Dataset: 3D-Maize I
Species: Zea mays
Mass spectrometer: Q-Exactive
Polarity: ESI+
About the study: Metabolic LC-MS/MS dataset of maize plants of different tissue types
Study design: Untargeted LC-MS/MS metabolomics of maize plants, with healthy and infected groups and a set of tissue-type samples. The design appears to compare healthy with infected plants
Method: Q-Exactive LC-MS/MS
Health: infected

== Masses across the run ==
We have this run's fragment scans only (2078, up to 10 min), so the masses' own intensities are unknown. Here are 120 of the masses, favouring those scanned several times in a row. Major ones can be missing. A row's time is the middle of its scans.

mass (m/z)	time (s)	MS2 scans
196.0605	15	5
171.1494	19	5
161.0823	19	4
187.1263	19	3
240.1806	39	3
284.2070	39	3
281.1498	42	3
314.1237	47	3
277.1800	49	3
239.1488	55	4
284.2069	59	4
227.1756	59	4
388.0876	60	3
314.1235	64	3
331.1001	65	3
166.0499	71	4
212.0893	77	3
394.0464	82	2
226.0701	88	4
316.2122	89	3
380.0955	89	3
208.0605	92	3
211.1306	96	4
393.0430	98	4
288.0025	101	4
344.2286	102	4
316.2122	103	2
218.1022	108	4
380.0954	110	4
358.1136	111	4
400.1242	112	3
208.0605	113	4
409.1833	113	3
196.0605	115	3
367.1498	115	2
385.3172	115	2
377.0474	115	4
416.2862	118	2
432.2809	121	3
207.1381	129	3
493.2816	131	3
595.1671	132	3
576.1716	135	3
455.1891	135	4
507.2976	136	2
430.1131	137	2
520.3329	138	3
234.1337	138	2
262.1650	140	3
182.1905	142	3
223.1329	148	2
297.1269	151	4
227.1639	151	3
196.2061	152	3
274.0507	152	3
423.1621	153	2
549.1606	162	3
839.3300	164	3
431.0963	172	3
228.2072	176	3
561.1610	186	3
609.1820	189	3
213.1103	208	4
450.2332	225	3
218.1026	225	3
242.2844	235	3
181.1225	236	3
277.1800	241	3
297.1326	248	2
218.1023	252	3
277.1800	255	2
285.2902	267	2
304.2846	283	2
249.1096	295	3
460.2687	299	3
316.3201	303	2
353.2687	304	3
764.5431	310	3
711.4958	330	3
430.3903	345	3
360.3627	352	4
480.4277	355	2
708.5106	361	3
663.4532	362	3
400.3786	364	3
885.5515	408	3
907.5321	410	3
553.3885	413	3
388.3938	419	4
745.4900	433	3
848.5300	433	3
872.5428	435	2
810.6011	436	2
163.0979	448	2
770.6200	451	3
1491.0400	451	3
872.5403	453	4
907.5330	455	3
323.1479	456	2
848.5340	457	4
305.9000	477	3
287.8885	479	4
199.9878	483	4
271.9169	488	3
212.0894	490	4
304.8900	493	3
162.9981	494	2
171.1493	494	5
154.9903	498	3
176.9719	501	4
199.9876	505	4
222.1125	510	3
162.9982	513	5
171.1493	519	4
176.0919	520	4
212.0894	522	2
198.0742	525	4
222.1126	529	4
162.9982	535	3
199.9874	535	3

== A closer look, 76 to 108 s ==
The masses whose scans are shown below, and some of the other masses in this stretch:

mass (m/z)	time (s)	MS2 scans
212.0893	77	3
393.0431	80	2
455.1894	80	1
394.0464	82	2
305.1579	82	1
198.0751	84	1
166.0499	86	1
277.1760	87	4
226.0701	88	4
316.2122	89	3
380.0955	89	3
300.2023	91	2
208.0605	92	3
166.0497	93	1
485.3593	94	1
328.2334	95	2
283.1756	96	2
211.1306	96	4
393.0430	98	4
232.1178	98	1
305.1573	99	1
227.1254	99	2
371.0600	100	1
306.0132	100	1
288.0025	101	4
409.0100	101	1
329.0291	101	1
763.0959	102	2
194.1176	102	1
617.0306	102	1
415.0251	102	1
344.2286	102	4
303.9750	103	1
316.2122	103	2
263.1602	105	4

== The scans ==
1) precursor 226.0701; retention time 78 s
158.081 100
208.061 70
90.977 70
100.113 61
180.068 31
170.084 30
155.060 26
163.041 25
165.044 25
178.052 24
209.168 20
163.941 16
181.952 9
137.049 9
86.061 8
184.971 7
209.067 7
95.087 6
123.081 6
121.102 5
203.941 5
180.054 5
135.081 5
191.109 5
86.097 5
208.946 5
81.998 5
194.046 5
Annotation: Best ion formula, uncertain: C10H12NO5+. A better scan would help confirm this. Much of the strong signal is not assigned to this ion.

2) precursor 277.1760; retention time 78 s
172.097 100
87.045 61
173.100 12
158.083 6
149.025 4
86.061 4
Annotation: Best ion formula, uncertain: C12H25N2O5+.
Peak formulas, by exact mass: m/z 87.045 C4H7O2+ | m/z 172.097 C8H14NO3+

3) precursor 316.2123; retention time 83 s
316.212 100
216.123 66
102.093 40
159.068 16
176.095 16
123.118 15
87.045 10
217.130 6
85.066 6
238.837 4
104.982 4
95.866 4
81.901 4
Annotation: Ion formula C16H30NO5+; adduct and structure open. A better scan would help confirm this.
Peak formulas, by exact mass: m/z 87.045 C4H7O2+ | m/z 104.982 C2HO5+ | m/z 159.068 C10H9NO+• | m/z 216.123 C10H18NO4+ | m/z 316.212 precursor
Structure candidates for C16H29NO5 [M+H]+, most likely first: 19% COC(=O)CCC(=O)OCCN1C(C)(C)CC(O)CC1(C)C | 5% CC1(C)CC(O)CC(C)(C)N1CCOC(=O)CCCC(=O)O (in silico) | 5% C=C(CC(=O)OC)OOCCN1C(C)(C)CC(O)CC1(C)C | 4% COC(=O)CCC(=O)OCCN1C(C)(C)CCC(O)C1(C)C | 67% something else

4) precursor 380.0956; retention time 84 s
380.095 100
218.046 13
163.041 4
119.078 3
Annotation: Tentatively HMBOA + O-Hex, COc1ccc2c(c1)OC(OC1OC(CO)C(O)C(O)C1O)C(=O)N2 or a related isomer (C15H19NO9, [M+Na]+). A better scan would help confirm this.
Peak formulas, by exact mass: m/z 218.046 C11H8NO4+ | m/z 380.095 precursor

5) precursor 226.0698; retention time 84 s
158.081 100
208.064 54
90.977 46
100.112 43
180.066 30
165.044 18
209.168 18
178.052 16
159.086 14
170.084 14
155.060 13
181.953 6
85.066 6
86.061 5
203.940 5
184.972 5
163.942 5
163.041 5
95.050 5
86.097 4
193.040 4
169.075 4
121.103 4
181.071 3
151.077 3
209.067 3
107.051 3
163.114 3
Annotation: Best ion formula, uncertain: C10H12NO5+. A better scan would help confirm this. Much of the strong signal is not assigned to this ion.

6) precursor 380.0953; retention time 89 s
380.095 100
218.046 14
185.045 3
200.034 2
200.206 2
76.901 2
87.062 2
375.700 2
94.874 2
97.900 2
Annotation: Tentatively HMBOA + O-Hex, COc1ccc2c(c1)OC(OC1OC(CO)C(O)C(O)C1O)C(=O)N2 or a related isomer (C15H19NO9, [M+Na]+). A better scan would help confirm this.
Peak formulas, by exact mass: m/z 185.045 C8H9O5+ | m/z 218.046 C11H8NO4+ | m/z 380.095 precursor

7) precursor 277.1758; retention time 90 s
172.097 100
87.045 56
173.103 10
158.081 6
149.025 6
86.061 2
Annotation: Best ion formula, uncertain: C12H25N2O5+.
Peak formulas, by exact mass: m/z 87.045 C4H7O2+ | m/z 158.081 C7H12NO3+ | m/z 172.097 C8H14NO3+

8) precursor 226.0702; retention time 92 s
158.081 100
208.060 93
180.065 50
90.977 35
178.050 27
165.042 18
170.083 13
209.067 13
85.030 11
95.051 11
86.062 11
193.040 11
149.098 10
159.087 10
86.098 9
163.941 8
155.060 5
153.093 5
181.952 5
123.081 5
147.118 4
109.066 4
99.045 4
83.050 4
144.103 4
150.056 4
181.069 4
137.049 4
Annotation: Likely formula C10H11NO5 ([M+H]+, ion C10H12NO5+).
Peak formulas, by exact mass: m/z 99.045 C5H7O2+ | m/z 123.081 C8H11O+ | m/z 165.042 C8H7NO3+• | m/z 178.050 C9H8NO3+ loss of CH4O2 | m/z 180.065 C9H10NO3+ loss of CH2O2 | m/z 208.060 C10H10NO4+ loss of H2O

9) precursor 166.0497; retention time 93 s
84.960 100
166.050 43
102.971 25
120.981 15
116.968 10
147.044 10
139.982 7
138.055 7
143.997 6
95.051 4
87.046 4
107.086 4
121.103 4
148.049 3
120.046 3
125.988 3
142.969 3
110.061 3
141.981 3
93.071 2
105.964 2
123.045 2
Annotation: Likely metal adduct ion.

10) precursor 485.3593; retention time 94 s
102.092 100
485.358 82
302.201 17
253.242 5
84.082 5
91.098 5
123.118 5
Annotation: Likely CC1(C)CC(OC(=O)CCC(=O)OC2CC(C)(C)N(CCO)C(C)(C)C2)CC(C)(C)N1CCO (C26H48N2O6, [M+H]+). Class: Piperidines.
Peak formulas, by exact mass: m/z 102.092 C5H12NO+ | m/z 123.118 C9H15+ | m/z 485.358 precursor
Structure candidates for C26H48N2O6 [M+H]+, most likely first: 71% CC1(C)CC(OC(=O)CCC(=O)OC2CC(C)(C)N(CCO)C(C)(C)C2)CC(C)(C)N1CCO | 4% CCON1C(C)(C)CC(OC(=O)CCC(=O)OC2CC(C)(C)N(OCC)C(C)(C)C2)CC1(C)C | 25% something else

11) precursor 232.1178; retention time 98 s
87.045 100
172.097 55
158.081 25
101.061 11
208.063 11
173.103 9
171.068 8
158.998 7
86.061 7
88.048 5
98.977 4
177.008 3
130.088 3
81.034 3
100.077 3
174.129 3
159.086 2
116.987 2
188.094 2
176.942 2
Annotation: Likely formula C10H17NO5 ([M+H]+, ion C10H18NO5+). Class: Carboxylic acids and derivatives. A better scan would help confirm this.
Peak formulas, by exact mass: m/z 87.045 C4H7O2+ | m/z 158.081 C7H12NO3+ loss of C3H6O2 | m/z 172.097 C8H14NO3+ loss of C2H4O2
Structure candidates for C10H17NO5 [M+H]+, most likely first: 5% 2-[acetyl(2-acetyloxyethyl)amino]ethyl acetate, CC(=O)OCCN(CCOC(C)=O)C(C)=O | 3% 5-(3-carboxypropylamino)-3-methyl-5-oxopentanoic acid, CC(CC(=O)O)CC(=O)NCCCC(=O)O | 3% CC(C)C(NC(=O)CCCC(=O)O)C(=O)O | 89% something else

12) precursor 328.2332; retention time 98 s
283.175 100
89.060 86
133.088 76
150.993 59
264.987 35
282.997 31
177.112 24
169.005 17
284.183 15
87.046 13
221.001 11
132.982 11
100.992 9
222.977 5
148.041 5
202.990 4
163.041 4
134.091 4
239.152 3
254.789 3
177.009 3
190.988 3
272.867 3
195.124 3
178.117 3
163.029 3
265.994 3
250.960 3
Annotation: Likely formula C14H30O7 ([M+NH4]+, ion C14H34NO7+).

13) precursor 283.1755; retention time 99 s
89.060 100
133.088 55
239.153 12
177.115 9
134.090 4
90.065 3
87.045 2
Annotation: Hexaethylene glycol, C12H26O7, [M+H]+, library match (level 2). SMILES OCCOCCOCCOCCOCCOCCO. (Organic oxygen compounds / Organooxygen compounds).
Peak formulas, by exact mass: m/z 89.060 C4H9O2+ from *CCOCCO

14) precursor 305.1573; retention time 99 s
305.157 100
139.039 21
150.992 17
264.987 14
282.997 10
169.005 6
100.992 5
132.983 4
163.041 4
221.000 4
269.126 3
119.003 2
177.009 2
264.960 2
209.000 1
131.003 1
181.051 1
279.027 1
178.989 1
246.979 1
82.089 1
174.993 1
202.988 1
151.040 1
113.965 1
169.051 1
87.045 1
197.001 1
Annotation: Elutes with scan 13, and the two masses fit one molecule, C12H26O7, as [M+H]+ there and [M+Na]+ here. That would make the ion C12H26NaO7+.

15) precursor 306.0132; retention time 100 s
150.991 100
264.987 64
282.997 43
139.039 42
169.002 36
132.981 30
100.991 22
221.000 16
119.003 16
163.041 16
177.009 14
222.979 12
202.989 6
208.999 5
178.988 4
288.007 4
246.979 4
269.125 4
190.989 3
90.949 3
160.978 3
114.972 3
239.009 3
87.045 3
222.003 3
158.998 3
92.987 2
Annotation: Probably not a sample metabolite as such: calcium adduct ion, CaC9H11N2O6Na+.

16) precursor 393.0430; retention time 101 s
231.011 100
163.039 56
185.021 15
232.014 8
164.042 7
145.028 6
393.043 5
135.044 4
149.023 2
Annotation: Tentatively 2-O-Caffeoylhydroxycitric acid, O=C(O)CC(O)(C(=O)O)C(OC(=O)C=Cc1ccc(O)c(O)c1)C(=O)O (C15H14O11, [M+Na]+).
Peak formulas, by exact mass: m/z 145.028 C9H5O2+ | m/z 163.039 C9H7O3+ | m/z 185.021 C9H6NaO3+ | m/z 231.011 C6H8NaO8+ | m/z 393.043 precursor
Structure candidates for C15H14O11 [M+Na]+, most likely first: 59% 2-O-Caffeoylhydroxycitric acid, O=C(O)CC(O)(C(=O)O)C(OC(=O)C=Cc1ccc(O)c(O)c1)C(=O)O | 41% something else

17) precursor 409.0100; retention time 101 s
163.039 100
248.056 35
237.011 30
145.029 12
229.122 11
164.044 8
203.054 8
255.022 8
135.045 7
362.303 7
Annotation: Formula candidates: C14H11N4O7P2+, score 0.09. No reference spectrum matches.

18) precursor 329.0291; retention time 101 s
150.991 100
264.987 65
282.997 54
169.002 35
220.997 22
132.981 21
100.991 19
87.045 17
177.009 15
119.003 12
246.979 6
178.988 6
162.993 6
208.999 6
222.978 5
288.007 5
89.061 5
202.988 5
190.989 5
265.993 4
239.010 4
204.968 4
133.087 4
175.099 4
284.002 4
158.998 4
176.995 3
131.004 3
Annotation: Probably not a sample metabolite as such: calcium adduct ion, CaC10H13N2O8+.

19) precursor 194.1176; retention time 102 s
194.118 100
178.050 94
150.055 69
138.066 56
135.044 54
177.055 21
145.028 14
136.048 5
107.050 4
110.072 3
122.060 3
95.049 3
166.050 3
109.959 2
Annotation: Best ion formula, uncertain: C11H16NO2+.

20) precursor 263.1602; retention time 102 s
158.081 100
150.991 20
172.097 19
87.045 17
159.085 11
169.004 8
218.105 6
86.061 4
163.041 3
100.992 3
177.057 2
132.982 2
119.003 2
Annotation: Losses from the precursor: C3H9NO2 to 172.097. By mass alone: 87.045 C4H7O2+. Formula candidates: C11H23N2O5+, score 0.39. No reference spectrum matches.

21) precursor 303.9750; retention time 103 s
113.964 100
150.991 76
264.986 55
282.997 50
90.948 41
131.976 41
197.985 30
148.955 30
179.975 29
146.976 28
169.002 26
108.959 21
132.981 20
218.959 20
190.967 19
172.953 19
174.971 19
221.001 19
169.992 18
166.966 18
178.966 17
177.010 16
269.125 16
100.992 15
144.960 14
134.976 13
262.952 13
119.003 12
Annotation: Likely inorganic or metal-containing ion.

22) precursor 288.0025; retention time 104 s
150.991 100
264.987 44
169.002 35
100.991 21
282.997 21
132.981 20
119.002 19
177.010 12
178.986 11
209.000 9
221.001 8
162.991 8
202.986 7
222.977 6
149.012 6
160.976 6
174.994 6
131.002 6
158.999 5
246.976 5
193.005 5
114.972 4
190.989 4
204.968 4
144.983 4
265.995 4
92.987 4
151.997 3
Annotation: Probably not a sample metabolite as such: calcium adduct ion, CaC9H9N2O5Na+.

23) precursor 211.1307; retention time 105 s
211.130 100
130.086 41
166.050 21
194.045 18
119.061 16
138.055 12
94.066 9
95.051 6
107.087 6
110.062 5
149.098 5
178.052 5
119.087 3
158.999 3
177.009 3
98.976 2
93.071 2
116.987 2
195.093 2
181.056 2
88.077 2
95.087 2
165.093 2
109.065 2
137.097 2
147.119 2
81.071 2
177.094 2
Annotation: No formula scored well. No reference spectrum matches.

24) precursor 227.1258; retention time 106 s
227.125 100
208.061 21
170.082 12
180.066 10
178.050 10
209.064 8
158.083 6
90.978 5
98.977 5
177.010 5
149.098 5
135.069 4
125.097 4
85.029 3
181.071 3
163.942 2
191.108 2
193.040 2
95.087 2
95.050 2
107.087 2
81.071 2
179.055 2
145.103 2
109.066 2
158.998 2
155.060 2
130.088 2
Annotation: Best ion formula, uncertain: C10H20NaO4+. This spectrum alone may not be enough to confirm it.

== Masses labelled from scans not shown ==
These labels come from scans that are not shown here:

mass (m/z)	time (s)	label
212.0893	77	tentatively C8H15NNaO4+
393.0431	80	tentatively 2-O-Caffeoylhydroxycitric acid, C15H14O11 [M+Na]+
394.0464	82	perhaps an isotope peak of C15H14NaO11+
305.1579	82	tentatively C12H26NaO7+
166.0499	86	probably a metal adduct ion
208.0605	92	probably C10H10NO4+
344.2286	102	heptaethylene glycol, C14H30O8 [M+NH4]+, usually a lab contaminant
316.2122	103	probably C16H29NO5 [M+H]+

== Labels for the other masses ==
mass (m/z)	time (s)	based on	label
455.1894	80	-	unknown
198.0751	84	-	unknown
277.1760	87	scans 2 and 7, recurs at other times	tentatively C12H25N2O5+ (perhaps background, or a peak's tail)
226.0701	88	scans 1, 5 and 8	probably C10H11NO5 [M+H]+
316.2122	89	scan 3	probably C16H30NO5+
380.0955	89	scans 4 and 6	tentatively HMBOA + O-Hex or an isomer, C15H19NO9 [M+Na]+
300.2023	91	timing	probably [M+NH4]+ of the molecule that gives 283.1756 (putatively Hexaethylene glycol), usually a lab contaminant
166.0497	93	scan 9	probably a metal adduct ion
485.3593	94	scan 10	likely CC1(C)CC(OC(=O)CCC(=O)OC2CC(C)(C)N(CCO)C(C)(C)C2)CC(C)(C)N1CCO, C26H48N2O6 [M+H]+, usually a lab contaminant
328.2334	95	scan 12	probably C14H30O7 [M+NH4]+
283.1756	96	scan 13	putatively Hexaethylene glycol, C12H26O7 [M+H]+, usually a lab contaminant
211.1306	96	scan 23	unknown
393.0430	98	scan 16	tentatively 2-O-Caffeoylhydroxycitric acid, C15H14O11 [M+Na]+
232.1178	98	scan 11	probably C10H17NO5 [M+H]+
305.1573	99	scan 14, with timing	probably [M+Na]+ of the molecule that gives 283.1756 (putatively Hexaethylene glycol), usually a lab contaminant
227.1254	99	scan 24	tentatively C10H20NaO4+
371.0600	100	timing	probably [M+H]+ of the molecule that gives 393.0430 (tentatively 2-O-Caffeoylhydroxycitric acid)
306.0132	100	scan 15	probably a calcium adduct ion
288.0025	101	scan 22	probably a calcium adduct ion
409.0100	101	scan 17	unknown
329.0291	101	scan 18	probably a calcium adduct ion
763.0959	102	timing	probably [2M+Na]+ of the molecule that gives 393.0430 (tentatively 2-O-Caffeoylhydroxycitric acid)
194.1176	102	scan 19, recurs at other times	tentatively C11H16NO2+ (perhaps background, or a peak's tail)
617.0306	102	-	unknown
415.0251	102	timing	probably [M+2Na-H]+ of the molecule that gives 393.0430 (tentatively 2-O-Caffeoylhydroxycitric acid)
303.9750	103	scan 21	probably an inorganic or metal-containing ion
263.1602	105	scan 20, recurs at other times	unknown (perhaps background, or a peak's tail)

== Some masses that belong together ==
- At 96 s, 3 masses probably come from one molecule, putatively Hexaethylene glycol (C12H26O7), usually a lab contaminant: 283.1756 [M+H]+, 305.1573 [M+Na]+ and 300.2023 [M+NH4]+.
- At 98 s, 4 masses probably come from one molecule, tentatively 2-O-Caffeoylhydroxycitric acid (C15H14O11): 393.0430 [M+Na]+, 371.0600 [M+H]+, 415.0251 [M+2Na-H]+ and 763.0959 [2M+Na]+.